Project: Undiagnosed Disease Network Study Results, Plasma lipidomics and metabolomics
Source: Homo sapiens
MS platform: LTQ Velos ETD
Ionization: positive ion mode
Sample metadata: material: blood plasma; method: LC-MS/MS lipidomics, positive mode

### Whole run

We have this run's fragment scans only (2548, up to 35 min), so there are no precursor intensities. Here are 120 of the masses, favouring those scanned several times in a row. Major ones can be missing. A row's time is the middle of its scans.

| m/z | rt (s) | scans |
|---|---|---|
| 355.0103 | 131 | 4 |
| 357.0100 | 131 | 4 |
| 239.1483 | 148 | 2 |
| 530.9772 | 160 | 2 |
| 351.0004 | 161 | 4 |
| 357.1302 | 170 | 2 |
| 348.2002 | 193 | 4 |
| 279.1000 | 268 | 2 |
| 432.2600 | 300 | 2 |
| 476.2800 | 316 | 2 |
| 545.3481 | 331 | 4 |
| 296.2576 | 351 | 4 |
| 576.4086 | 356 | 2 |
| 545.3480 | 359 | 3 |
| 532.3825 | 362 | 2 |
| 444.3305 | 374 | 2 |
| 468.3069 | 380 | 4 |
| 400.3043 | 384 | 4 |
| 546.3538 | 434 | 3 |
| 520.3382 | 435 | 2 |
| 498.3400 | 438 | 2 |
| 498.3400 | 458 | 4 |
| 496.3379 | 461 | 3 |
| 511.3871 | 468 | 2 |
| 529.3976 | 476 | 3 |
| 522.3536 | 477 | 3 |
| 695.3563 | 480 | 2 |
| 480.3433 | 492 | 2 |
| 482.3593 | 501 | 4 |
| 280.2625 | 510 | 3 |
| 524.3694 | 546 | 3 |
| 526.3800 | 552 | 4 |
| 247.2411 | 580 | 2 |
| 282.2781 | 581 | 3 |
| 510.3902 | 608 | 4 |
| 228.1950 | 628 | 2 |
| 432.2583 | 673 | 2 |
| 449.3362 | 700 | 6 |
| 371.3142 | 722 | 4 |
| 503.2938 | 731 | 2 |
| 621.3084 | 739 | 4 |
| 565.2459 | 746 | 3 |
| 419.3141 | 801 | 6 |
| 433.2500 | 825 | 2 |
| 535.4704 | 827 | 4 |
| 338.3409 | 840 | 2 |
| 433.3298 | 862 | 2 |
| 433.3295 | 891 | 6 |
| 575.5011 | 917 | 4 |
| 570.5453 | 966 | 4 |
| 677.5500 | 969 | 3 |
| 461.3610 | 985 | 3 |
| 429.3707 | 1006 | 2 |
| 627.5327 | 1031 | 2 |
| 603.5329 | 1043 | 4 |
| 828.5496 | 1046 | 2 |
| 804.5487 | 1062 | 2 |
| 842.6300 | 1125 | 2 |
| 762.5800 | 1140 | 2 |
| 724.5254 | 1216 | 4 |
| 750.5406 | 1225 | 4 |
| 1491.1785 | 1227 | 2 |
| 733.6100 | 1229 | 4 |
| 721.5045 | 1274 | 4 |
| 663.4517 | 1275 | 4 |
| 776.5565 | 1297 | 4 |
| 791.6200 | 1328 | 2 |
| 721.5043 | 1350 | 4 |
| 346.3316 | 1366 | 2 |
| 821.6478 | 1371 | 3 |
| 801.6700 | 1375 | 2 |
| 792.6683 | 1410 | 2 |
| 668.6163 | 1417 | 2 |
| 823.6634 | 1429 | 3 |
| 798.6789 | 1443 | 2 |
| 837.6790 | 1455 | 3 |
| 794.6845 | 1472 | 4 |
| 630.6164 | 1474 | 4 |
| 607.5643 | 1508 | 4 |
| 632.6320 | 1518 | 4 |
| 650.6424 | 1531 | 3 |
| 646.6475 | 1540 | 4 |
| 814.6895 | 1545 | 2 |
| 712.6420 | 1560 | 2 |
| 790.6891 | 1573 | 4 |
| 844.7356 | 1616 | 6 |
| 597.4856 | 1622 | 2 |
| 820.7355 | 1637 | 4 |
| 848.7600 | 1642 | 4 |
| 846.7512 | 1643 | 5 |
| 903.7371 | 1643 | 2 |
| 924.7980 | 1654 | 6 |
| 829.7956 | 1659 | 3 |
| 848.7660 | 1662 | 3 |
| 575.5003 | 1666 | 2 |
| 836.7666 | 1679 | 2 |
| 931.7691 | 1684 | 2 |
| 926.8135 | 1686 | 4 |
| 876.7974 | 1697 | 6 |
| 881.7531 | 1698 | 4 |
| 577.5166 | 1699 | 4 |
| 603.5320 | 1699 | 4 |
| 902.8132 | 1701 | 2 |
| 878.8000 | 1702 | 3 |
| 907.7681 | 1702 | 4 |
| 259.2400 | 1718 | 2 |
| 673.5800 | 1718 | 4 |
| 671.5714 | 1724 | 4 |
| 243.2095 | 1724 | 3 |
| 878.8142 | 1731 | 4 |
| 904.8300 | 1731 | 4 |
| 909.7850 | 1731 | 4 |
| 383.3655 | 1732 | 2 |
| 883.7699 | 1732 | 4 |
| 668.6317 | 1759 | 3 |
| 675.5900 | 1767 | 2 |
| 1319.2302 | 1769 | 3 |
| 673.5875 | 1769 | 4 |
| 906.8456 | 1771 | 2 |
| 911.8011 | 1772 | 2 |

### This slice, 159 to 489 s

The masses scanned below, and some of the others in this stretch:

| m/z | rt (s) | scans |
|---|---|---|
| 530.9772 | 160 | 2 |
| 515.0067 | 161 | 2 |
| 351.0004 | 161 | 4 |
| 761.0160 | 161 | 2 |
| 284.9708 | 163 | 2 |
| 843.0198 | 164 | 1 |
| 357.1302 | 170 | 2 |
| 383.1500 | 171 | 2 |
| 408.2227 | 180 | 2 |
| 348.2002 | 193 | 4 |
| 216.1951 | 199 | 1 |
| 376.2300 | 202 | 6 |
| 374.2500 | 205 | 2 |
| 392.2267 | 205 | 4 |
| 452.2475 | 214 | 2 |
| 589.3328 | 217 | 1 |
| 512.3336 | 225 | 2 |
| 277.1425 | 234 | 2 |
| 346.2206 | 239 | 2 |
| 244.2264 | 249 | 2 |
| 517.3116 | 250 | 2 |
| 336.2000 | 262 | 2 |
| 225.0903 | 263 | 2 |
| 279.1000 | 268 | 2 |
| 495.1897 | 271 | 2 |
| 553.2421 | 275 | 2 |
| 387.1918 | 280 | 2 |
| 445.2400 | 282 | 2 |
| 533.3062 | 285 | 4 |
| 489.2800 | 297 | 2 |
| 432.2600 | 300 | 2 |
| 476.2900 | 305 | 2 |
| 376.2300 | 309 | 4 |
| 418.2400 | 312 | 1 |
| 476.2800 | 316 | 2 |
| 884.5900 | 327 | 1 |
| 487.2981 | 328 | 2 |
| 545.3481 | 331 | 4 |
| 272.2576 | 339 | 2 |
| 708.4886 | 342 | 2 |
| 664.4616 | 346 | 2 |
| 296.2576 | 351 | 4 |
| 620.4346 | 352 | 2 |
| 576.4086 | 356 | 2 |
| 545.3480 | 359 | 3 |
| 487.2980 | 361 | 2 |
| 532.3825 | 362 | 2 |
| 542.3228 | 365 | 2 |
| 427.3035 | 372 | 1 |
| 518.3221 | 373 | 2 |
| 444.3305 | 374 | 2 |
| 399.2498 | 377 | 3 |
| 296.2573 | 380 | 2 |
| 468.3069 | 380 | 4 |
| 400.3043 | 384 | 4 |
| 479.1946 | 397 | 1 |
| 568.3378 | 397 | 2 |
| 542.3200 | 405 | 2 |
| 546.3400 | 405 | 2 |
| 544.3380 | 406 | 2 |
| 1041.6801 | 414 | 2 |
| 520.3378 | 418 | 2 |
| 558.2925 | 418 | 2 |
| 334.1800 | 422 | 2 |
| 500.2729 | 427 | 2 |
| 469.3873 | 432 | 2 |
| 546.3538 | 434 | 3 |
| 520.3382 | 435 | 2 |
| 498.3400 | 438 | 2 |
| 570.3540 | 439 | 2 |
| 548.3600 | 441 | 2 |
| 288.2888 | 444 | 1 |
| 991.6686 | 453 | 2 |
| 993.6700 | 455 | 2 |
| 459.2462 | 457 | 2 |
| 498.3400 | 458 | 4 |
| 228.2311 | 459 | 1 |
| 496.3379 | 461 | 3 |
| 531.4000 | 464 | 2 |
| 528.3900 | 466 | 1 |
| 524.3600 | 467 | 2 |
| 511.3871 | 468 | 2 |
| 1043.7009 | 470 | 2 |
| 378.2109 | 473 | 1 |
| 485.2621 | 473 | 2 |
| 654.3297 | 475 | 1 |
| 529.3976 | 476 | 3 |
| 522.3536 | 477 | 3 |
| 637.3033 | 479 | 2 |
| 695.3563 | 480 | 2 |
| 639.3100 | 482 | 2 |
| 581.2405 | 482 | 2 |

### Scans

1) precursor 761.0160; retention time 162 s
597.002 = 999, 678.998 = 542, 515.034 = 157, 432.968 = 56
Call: Likely salt cluster ion: C18H27O18Na10+. This scan alone may not settle the call. (p = 0.84)

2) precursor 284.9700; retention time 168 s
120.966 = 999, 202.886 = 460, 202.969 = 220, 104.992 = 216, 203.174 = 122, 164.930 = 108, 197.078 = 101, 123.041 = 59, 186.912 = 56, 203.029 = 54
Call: Reads as inorganic or metal-containing ion. (p = 0.80)

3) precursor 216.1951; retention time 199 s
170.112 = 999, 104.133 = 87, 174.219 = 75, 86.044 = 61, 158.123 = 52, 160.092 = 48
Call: Best ion formula, uncertain: C12H26NO2+. This scan alone may not settle the call. Some main peaks are unassigned, so the spectrum may be mixed.

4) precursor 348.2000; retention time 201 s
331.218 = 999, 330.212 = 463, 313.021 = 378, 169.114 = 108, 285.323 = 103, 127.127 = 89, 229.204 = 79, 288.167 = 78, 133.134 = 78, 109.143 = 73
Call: Best ion formula, uncertain: C16H30NO7+. This scan alone may not settle the call. Some main peaks are unassigned, so the spectrum may be mixed.

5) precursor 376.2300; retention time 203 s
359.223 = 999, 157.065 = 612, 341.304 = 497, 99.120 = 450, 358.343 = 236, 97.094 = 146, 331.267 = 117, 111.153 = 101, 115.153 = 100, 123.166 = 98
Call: Best ion formula, uncertain: C18H34NO7+. This scan alone may not settle the call. Some main peaks are unassigned, so the spectrum may be mixed.

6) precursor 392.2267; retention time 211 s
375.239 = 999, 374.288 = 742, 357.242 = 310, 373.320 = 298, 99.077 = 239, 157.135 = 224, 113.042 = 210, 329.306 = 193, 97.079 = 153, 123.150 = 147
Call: No annotation.

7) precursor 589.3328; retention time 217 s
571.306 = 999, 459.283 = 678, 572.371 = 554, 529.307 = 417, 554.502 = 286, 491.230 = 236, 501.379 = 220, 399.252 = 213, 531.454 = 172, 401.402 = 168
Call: Best ion formula, uncertain: C31H50NaO9+. Some main peaks are unassigned, so the spectrum may be mixed.

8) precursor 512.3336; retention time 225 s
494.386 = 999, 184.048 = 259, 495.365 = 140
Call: Composition C24H51NO8P+; not identified further. This scan alone may not settle the call. Some main peaks are unassigned, so the spectrum may be mixed.

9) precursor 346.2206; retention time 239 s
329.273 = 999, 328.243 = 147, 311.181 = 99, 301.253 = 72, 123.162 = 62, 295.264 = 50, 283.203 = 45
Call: Composition C17H32NO6+; not identified further. This scan alone may not settle the call. Some main peaks are unassigned, so the spectrum may be mixed.

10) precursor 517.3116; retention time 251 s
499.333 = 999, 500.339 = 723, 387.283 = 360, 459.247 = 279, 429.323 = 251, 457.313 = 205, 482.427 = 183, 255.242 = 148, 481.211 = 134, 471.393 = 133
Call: Best ion formula, uncertain: C28H46NaO7+. This scan alone may not settle the call. Some main peaks are unassigned, so the spectrum may be mixed.

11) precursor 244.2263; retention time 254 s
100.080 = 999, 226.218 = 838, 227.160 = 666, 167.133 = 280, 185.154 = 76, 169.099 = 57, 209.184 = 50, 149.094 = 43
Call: Best ion formula, uncertain: C14H30NO2+. This scan alone may not settle the call. Some main peaks are unassigned, so the spectrum may be mixed.

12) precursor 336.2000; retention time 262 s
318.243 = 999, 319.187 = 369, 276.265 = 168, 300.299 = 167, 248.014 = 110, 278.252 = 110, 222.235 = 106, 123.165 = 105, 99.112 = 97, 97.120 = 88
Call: Best ion formula, uncertain: C15H30NO7+. This ion alone may not settle the call. Some main peaks are unassigned, so the spectrum may be mixed.

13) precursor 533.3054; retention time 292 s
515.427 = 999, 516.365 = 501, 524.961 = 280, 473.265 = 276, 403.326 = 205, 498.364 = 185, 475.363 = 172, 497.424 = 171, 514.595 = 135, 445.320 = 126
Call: Composition C25H45N2O10+; not identified further. This ion alone may not settle the call. Some main peaks are unassigned, so the spectrum may be mixed.

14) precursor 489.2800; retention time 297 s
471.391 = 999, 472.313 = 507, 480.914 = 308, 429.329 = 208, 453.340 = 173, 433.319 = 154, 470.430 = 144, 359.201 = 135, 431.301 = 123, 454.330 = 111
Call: Best ion formula, uncertain: C26H42NaO7+. This scan alone may not settle the call. Some main peaks are unassigned, so the spectrum may be mixed.

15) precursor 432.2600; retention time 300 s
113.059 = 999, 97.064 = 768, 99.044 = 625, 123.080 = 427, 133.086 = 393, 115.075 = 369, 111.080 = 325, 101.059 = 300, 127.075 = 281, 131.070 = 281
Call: C21H38NO8+; most likely C21H34O8 as [M+NH4]+. No structure assigned. (p = 0.75).
Assigned peaks: 97.064 = C6H9O+; 99.044 = C5H7O2+; 101.059 = C5H9O2+; 111.080 = C7H11O+; 113.059 = C6H9O2+; 115.075 = C6H11O2+; 123.080 = C8H11O+; 127.075 = C7H11O2+; 131.070 = C6H11O3+; 133.086 = C6H13O3+

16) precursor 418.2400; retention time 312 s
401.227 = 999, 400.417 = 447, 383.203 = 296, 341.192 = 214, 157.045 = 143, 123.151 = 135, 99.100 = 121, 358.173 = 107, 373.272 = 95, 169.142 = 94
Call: Mass differences fit H2O + NH3 to 383.203.

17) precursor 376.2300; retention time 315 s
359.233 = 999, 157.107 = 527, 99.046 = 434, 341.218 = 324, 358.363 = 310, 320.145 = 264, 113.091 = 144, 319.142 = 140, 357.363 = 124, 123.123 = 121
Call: Best ion formula, uncertain: C18H34NO7+. This scan alone may not settle the call. Some main peaks are unassigned, so the spectrum may be mixed.

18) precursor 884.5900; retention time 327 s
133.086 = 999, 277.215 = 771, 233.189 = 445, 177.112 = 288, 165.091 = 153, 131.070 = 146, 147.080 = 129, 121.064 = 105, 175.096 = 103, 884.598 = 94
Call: C44H86NO16+; most likely C44H82O16 as [M+NH4]+. No structure assigned. (p = 0.72).
Structure candidates for C44H82O16 [M+NH4]+, most likely first: CC(C)(C)CC(C)(C)c1ccc(OCCOCCOCCOCCOCCOCCOCCOCCOCCOCCOCCOCCOCCOCCOCCO)cc1, p=0.42; CCCCCCCCc1ccc(OCCOCCOCCOCCOCCOCCOCCOCCOCCOCCOCCOCCOCCOCCOCCO)cc1, p=0.12; something else, p=0.46
Assigned peaks: 121.064 = C8H9O+; 131.070 = C6H11O3+; 133.086 = C6H13O3+; 147.080 = C10H11O+; 165.091 = C10H13O2+; 175.096 = C8H15O4+; 177.112 = C8H17O4+; 233.189 = C16H25O+; 277.215 = C18H29O2+; 884.598 = C44H86NO16+ (precursor)

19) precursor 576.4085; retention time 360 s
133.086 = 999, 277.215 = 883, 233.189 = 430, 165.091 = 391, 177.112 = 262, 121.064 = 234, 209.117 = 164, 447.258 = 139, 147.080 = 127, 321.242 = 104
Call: Tentatively Anapoe-X-114, CC(C)(C)CC(C)(C)c1ccc(OCCOCCOCCOCCOCCOCCOCCOCCO)cc1 (C30H54O9, [M+NH4]+). (p = 0.61). Class: Benzene and substituted derivatives.
Structure candidates for C30H54O9 [M+NH4]+, most likely first: Anapoe-X-114, CC(C)(C)CC(C)(C)c1ccc(OCCOCCOCCOCCOCCOCCOCCOCCO)cc1, p=0.61; something else, p=0.39
Assigned peaks: 121.064 = C8H9O+; 133.086 = C6H13O3+; 147.080 = C10H11O+; 165.091 = C10H13O2+; 177.112 = C8H17O4+; 209.117 = C12H17O3+; 233.189 = C16H25O+; 277.215 = C18H29O2+; 447.258 = C22H39O9+

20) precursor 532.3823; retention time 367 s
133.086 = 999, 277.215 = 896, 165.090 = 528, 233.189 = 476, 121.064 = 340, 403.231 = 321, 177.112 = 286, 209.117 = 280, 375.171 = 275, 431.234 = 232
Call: Likely CC(C)(C)CC(C)(C)c1ccc(OCCOCCOCCOCCOCCOCCOCCO)cc1 (C28H50O8, [M+NH4]+). (p = 0.73). Class: Benzene and substituted derivatives.
Structure candidates for C28H50O8 [M+NH4]+, most likely first: CC(C)(C)CC(C)(C)c1ccc(OCCOCCOCCOCCOCCOCCOCCO)cc1, p=0.73; something else, p=0.27
Assigned peaks: 121.064 = C8H9O+; 165.090 = C10H13O2+; 209.117 = C12H17O3+; 233.189 = C16H25O+ from *CCOc1ccc(C(C)(C)CC(C)(C)C)cc1; 277.215 = C18H29O2+ from *CCOCCOc1ccc(C(C)(C)CC(C)(C)C)cc1; 403.231 = C20H35O8+ from *c1ccc(OCCOCCOCCOCCOCCOCCOCCO)cc1

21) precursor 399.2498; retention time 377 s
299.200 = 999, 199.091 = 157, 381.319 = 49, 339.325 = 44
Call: Composition C18H40O7P+; not identified further. This scan alone may not settle the call.

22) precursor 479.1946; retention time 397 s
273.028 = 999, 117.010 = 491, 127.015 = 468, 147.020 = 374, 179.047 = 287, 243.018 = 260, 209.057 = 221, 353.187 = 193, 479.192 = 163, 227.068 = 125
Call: C21H37O8P2+; most likely C21H36O8P2 as [M+H]+. No structure assigned. (p = 0.81).
Structure candidates for C21H36O8P2 [M+H]+, most likely first: COP(=O)(OC)OCC1(CO)COP(Oc2ccc(C(C)(C)C)cc2C(C)(C)C)OC1 (in silico), p=0.13; something else, p=0.87
Assigned peaks: 127.015 = C2H8O4P+; 147.020 = C5H8O3P+; 179.047 = C6H12O4P+; 209.057 = C7H14O5P+; 243.018 = C6H13O6P2+; 273.028 = C7H15O7P2+; 353.187 = C19H30O4P+; 479.192 = C21H37O8P2+ (precursor)

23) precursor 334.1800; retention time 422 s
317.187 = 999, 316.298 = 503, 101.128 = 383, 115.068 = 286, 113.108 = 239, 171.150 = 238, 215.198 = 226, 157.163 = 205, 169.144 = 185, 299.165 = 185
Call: By mass alone: 169.144 C8H17N4+.

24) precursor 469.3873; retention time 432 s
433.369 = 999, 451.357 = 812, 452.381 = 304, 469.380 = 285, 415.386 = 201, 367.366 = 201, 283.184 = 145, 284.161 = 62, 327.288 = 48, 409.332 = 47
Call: Best ion formula, uncertain: C28H53O5+. This scan alone may not settle the call. Some main peaks are unassigned, so the spectrum may be mixed.

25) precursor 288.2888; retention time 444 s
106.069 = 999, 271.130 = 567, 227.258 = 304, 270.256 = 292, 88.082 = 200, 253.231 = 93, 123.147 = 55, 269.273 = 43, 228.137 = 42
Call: Best ion formula, uncertain: C17H38NO2+.

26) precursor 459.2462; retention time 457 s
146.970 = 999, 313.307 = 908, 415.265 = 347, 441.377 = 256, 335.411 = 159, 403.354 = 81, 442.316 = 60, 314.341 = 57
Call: Best ion formula, uncertain: C21H41NaO7P+. This scan alone may not settle the call.

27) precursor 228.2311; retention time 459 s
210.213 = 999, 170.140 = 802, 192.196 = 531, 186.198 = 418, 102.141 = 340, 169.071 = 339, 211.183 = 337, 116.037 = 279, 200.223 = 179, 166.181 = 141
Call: Best ion formula, uncertain: C14H30NO+. Some main peaks are unassigned, so the spectrum may be mixed.

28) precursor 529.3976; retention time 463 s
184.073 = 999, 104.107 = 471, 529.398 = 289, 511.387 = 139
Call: Mass differences fit H2O to 511.387. Candidate ion formulas, none certain: C32H53N2O4+, score 0.82; C25H58N2O7P+, score 0.15. Top candidate: [M+H]+ of C32H52N2O4. If C32H53N2O4+: peaks explained: 511.387 C32H51N2O3+, 104.107 C5H14NO+.

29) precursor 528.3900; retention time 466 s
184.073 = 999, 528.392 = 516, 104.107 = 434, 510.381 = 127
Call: Mass differences fit H2O to 510.381. By mass alone: 104.107 C5H14NO+. Often a marker: 104.107 (choline); isomers are possible. Candidate ion formulas, none certain: C28H55N3O4P+, score 0.12.

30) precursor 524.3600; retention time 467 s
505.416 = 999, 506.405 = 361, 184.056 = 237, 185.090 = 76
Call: Composition C26H53NO7P+; not identified further. What was isolated is the M+2 isotope of that ion.

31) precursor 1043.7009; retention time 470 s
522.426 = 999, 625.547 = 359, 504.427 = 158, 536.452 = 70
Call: Composition C52H105N2O14P2+; not identified further. This scan alone may not settle the call. Some main peaks are unassigned, so the spectrum may be mixed.

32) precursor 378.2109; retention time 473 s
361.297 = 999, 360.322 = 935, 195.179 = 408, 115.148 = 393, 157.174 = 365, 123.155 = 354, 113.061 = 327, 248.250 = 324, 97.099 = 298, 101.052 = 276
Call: By mass alone: 115.148 C8H19+.

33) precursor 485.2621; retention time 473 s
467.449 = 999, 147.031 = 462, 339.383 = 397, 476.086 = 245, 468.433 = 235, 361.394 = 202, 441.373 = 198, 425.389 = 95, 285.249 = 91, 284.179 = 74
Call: Composition C23H43NaO7P+; not identified further. This scan alone may not settle the call.

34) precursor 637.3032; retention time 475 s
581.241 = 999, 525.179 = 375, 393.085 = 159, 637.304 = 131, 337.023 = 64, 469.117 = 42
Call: Best ion formula, uncertain: C33H51O8P2+. This ion alone may not settle the call. (p = 0.71).
Assigned peaks: 337.023 = C11H15O8P2+; 393.085 = C15H23O8P2+; 469.117 = C21H27O8P2+; 525.179 = C25H35O8P2+; 581.241 = C29H43O8P2+ loss of C4H8; 637.304 = C33H51O8P2+ (precursor)

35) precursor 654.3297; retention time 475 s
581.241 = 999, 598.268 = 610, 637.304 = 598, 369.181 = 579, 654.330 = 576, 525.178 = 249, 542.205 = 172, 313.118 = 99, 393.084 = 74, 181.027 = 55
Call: Best ion formula, uncertain: C33H54NO8P2+. This scan alone may not settle the call. (p = 0.78).
Assigned peaks: 313.118 = C15H22O5P+; 369.181 = C19H30O5P+; 393.084 = C15H23O8P2+; 525.178 = C25H35O8P2+; 542.205 = C25H38NO8P2+; 581.241 = C29H43O8P2+ loss of C4H11N; 598.268 = C29H46NO8P2+ loss of C4H8; 637.304 = C33H51O8P2+ loss of NH3; 654.330 = C33H54NO8P2+ (precursor)

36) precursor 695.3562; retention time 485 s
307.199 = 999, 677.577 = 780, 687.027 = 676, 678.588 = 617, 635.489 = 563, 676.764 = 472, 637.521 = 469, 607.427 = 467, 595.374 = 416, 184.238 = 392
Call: Best ion formula, uncertain: C35H57N2O8P2+. This ion alone may not settle the call.

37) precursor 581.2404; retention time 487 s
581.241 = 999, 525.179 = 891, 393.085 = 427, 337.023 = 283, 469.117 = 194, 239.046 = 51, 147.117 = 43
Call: Mass differences fit C4H8 to 525.179. Candidate ion formulas, none certain: C29H43O8P2+, score 0.27.

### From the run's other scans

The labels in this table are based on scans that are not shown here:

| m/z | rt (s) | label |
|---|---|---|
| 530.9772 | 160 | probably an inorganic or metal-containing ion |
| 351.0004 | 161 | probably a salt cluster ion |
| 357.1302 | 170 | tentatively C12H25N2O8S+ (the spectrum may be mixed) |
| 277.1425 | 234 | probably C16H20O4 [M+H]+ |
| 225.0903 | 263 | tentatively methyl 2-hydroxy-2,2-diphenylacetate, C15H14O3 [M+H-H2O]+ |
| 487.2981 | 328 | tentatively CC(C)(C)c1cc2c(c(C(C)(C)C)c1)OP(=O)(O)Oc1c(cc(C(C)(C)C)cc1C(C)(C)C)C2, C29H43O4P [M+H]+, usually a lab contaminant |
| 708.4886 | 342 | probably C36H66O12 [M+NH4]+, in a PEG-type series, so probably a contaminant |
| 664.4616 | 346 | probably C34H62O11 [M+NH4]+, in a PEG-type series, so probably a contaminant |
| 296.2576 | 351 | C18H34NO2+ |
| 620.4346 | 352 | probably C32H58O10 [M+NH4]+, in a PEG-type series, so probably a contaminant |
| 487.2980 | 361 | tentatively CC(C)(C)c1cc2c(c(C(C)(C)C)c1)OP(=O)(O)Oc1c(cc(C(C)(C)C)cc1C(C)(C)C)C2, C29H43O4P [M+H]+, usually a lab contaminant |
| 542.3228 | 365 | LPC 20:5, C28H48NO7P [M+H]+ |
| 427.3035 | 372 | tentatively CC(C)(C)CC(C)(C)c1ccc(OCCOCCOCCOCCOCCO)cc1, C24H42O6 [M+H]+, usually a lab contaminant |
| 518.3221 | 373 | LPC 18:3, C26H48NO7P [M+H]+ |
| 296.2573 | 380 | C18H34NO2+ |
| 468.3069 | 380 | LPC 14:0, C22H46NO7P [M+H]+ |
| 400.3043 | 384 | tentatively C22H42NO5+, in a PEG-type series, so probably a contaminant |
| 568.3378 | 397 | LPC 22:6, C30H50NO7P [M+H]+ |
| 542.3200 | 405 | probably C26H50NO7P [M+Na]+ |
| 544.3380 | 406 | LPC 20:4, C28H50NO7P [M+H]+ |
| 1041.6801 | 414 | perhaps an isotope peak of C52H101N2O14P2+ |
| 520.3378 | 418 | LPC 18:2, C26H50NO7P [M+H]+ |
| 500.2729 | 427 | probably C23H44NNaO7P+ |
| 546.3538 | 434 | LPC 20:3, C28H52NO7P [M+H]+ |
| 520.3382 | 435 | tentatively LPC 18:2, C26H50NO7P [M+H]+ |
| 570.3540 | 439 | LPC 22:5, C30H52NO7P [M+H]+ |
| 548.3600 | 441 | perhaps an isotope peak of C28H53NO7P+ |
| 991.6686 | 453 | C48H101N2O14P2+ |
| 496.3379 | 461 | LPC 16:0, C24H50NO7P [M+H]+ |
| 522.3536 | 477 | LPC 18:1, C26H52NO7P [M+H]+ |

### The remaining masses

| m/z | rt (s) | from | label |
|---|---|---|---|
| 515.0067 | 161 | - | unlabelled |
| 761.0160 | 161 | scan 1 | probably a salt cluster ion |
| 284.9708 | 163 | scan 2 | probably an inorganic or metal-containing ion |
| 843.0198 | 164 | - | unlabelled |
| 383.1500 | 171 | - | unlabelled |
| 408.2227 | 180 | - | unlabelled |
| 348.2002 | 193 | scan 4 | tentatively C16H30NO7+ (the spectrum may be mixed) |
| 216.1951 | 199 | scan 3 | tentatively C12H26NO2+ (the spectrum may be mixed) |
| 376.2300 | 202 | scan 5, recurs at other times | tentatively C18H34NO7+ (the spectrum may be mixed) (perhaps background, or a peak's tail) |
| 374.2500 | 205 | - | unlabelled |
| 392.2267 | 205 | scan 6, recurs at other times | unlabelled (perhaps background, or a peak's tail) |
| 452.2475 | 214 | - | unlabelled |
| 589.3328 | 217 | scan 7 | tentatively C31H50NaO9+ (the spectrum may be mixed) |
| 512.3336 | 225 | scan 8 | probably C24H51NO8P+ (the spectrum may be mixed) |
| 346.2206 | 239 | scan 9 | probably C17H32NO6+ (the spectrum may be mixed) |
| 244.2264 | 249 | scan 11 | tentatively C14H30NO2+ (the spectrum may be mixed) |
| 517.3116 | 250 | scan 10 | tentatively C28H46NaO7+ (the spectrum may be mixed) |
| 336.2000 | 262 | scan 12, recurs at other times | tentatively C15H30NO7+ (the spectrum may be mixed) (perhaps background, or a peak's tail) |
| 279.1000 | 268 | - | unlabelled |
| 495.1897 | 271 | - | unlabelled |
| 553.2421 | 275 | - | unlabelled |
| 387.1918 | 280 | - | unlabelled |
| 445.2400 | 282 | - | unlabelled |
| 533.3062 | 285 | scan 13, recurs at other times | probably C25H45N2O10+ (the spectrum may be mixed) (perhaps background, or a peak's tail) |
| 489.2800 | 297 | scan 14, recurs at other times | tentatively C26H42NaO7+ (the spectrum may be mixed) (perhaps background, or a peak's tail) |
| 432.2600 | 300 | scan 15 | probably C21H34O8 [M+NH4]+ |
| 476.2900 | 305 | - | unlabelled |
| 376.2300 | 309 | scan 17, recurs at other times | tentatively C18H34NO7+ (the spectrum may be mixed) (perhaps background, or a peak's tail) |
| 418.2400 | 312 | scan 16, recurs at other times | unlabelled (perhaps background, or a peak's tail) |
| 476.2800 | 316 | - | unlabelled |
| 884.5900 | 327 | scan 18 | probably C44H82O16 [M+NH4]+ |
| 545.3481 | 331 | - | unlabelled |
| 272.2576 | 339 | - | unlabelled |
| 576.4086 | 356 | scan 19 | tentatively Anapoe-X-114, C30H54O9 [M+NH4]+, usually a lab contaminant |
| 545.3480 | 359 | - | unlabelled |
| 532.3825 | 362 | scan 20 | likely CC(C)(C)CC(C)(C)c1ccc(OCCOCCOCCOCCOCCOCCOCCO)cc1, C28H50O8 [M+NH4]+, usually a lab contaminant |
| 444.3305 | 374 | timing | probably [M+NH4]+ of the molecule that gives 427.3035 (tentatively CC(C)(C)CC(C)(C)c1ccc(OCCOCCOCCOCCOCCO)cc1), usually a lab contaminant |
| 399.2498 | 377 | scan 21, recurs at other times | probably C18H40O7P+ (perhaps background, or a peak's tail) |
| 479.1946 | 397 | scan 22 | probably C21H36O8P2 [M+H]+ |
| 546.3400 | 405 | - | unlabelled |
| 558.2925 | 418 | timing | probably [M+K]+ of the molecule that gives 520.3378 (LPC 18:2) |
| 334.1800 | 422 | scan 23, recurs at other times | unlabelled (perhaps background, or a peak's tail) |
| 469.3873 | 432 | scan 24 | tentatively C28H53O5+ (the spectrum may be mixed) |
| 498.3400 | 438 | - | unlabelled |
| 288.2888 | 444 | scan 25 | tentatively C17H38NO2+ |
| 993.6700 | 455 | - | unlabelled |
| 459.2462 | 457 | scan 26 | tentatively C21H41NaO7P+ |
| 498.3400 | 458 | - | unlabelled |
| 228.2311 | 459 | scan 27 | tentatively C14H30NO+ (the spectrum may be mixed) |
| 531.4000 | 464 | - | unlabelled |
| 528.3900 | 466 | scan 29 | unlabelled |
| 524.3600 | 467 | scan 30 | perhaps an isotope peak of C26H53NO7P+ |
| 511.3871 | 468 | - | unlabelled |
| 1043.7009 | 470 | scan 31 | probably C52H105N2O14P2+ (the spectrum may be mixed) |
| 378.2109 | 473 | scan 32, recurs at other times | unlabelled (perhaps background, or a peak's tail) |
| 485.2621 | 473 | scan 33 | probably C23H43NaO7P+ |
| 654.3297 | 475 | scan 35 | tentatively C33H54NO8P2+ |
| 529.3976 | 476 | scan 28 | unlabelled |
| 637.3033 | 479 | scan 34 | tentatively C33H51O8P2+ |
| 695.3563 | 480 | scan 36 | tentatively C35H57N2O8P2+ |
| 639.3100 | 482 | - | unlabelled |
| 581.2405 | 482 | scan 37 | unlabelled |

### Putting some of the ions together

- At 372 s, 2 masses probably come from one molecule, tentatively CC(C)(C)CC(C)(C)c1ccc(OCCOCCOCCOCCOCCO)cc1 (C24H42O6), usually a lab contaminant: 427.3035 [M+H]+ and 444.3305 [M+NH4]+.
- At 418 s, 2 masses probably come from one molecule, LPC 18:2 (C26H50NO7P): 520.3378 [M+H]+ and 558.2925 [M+K]+.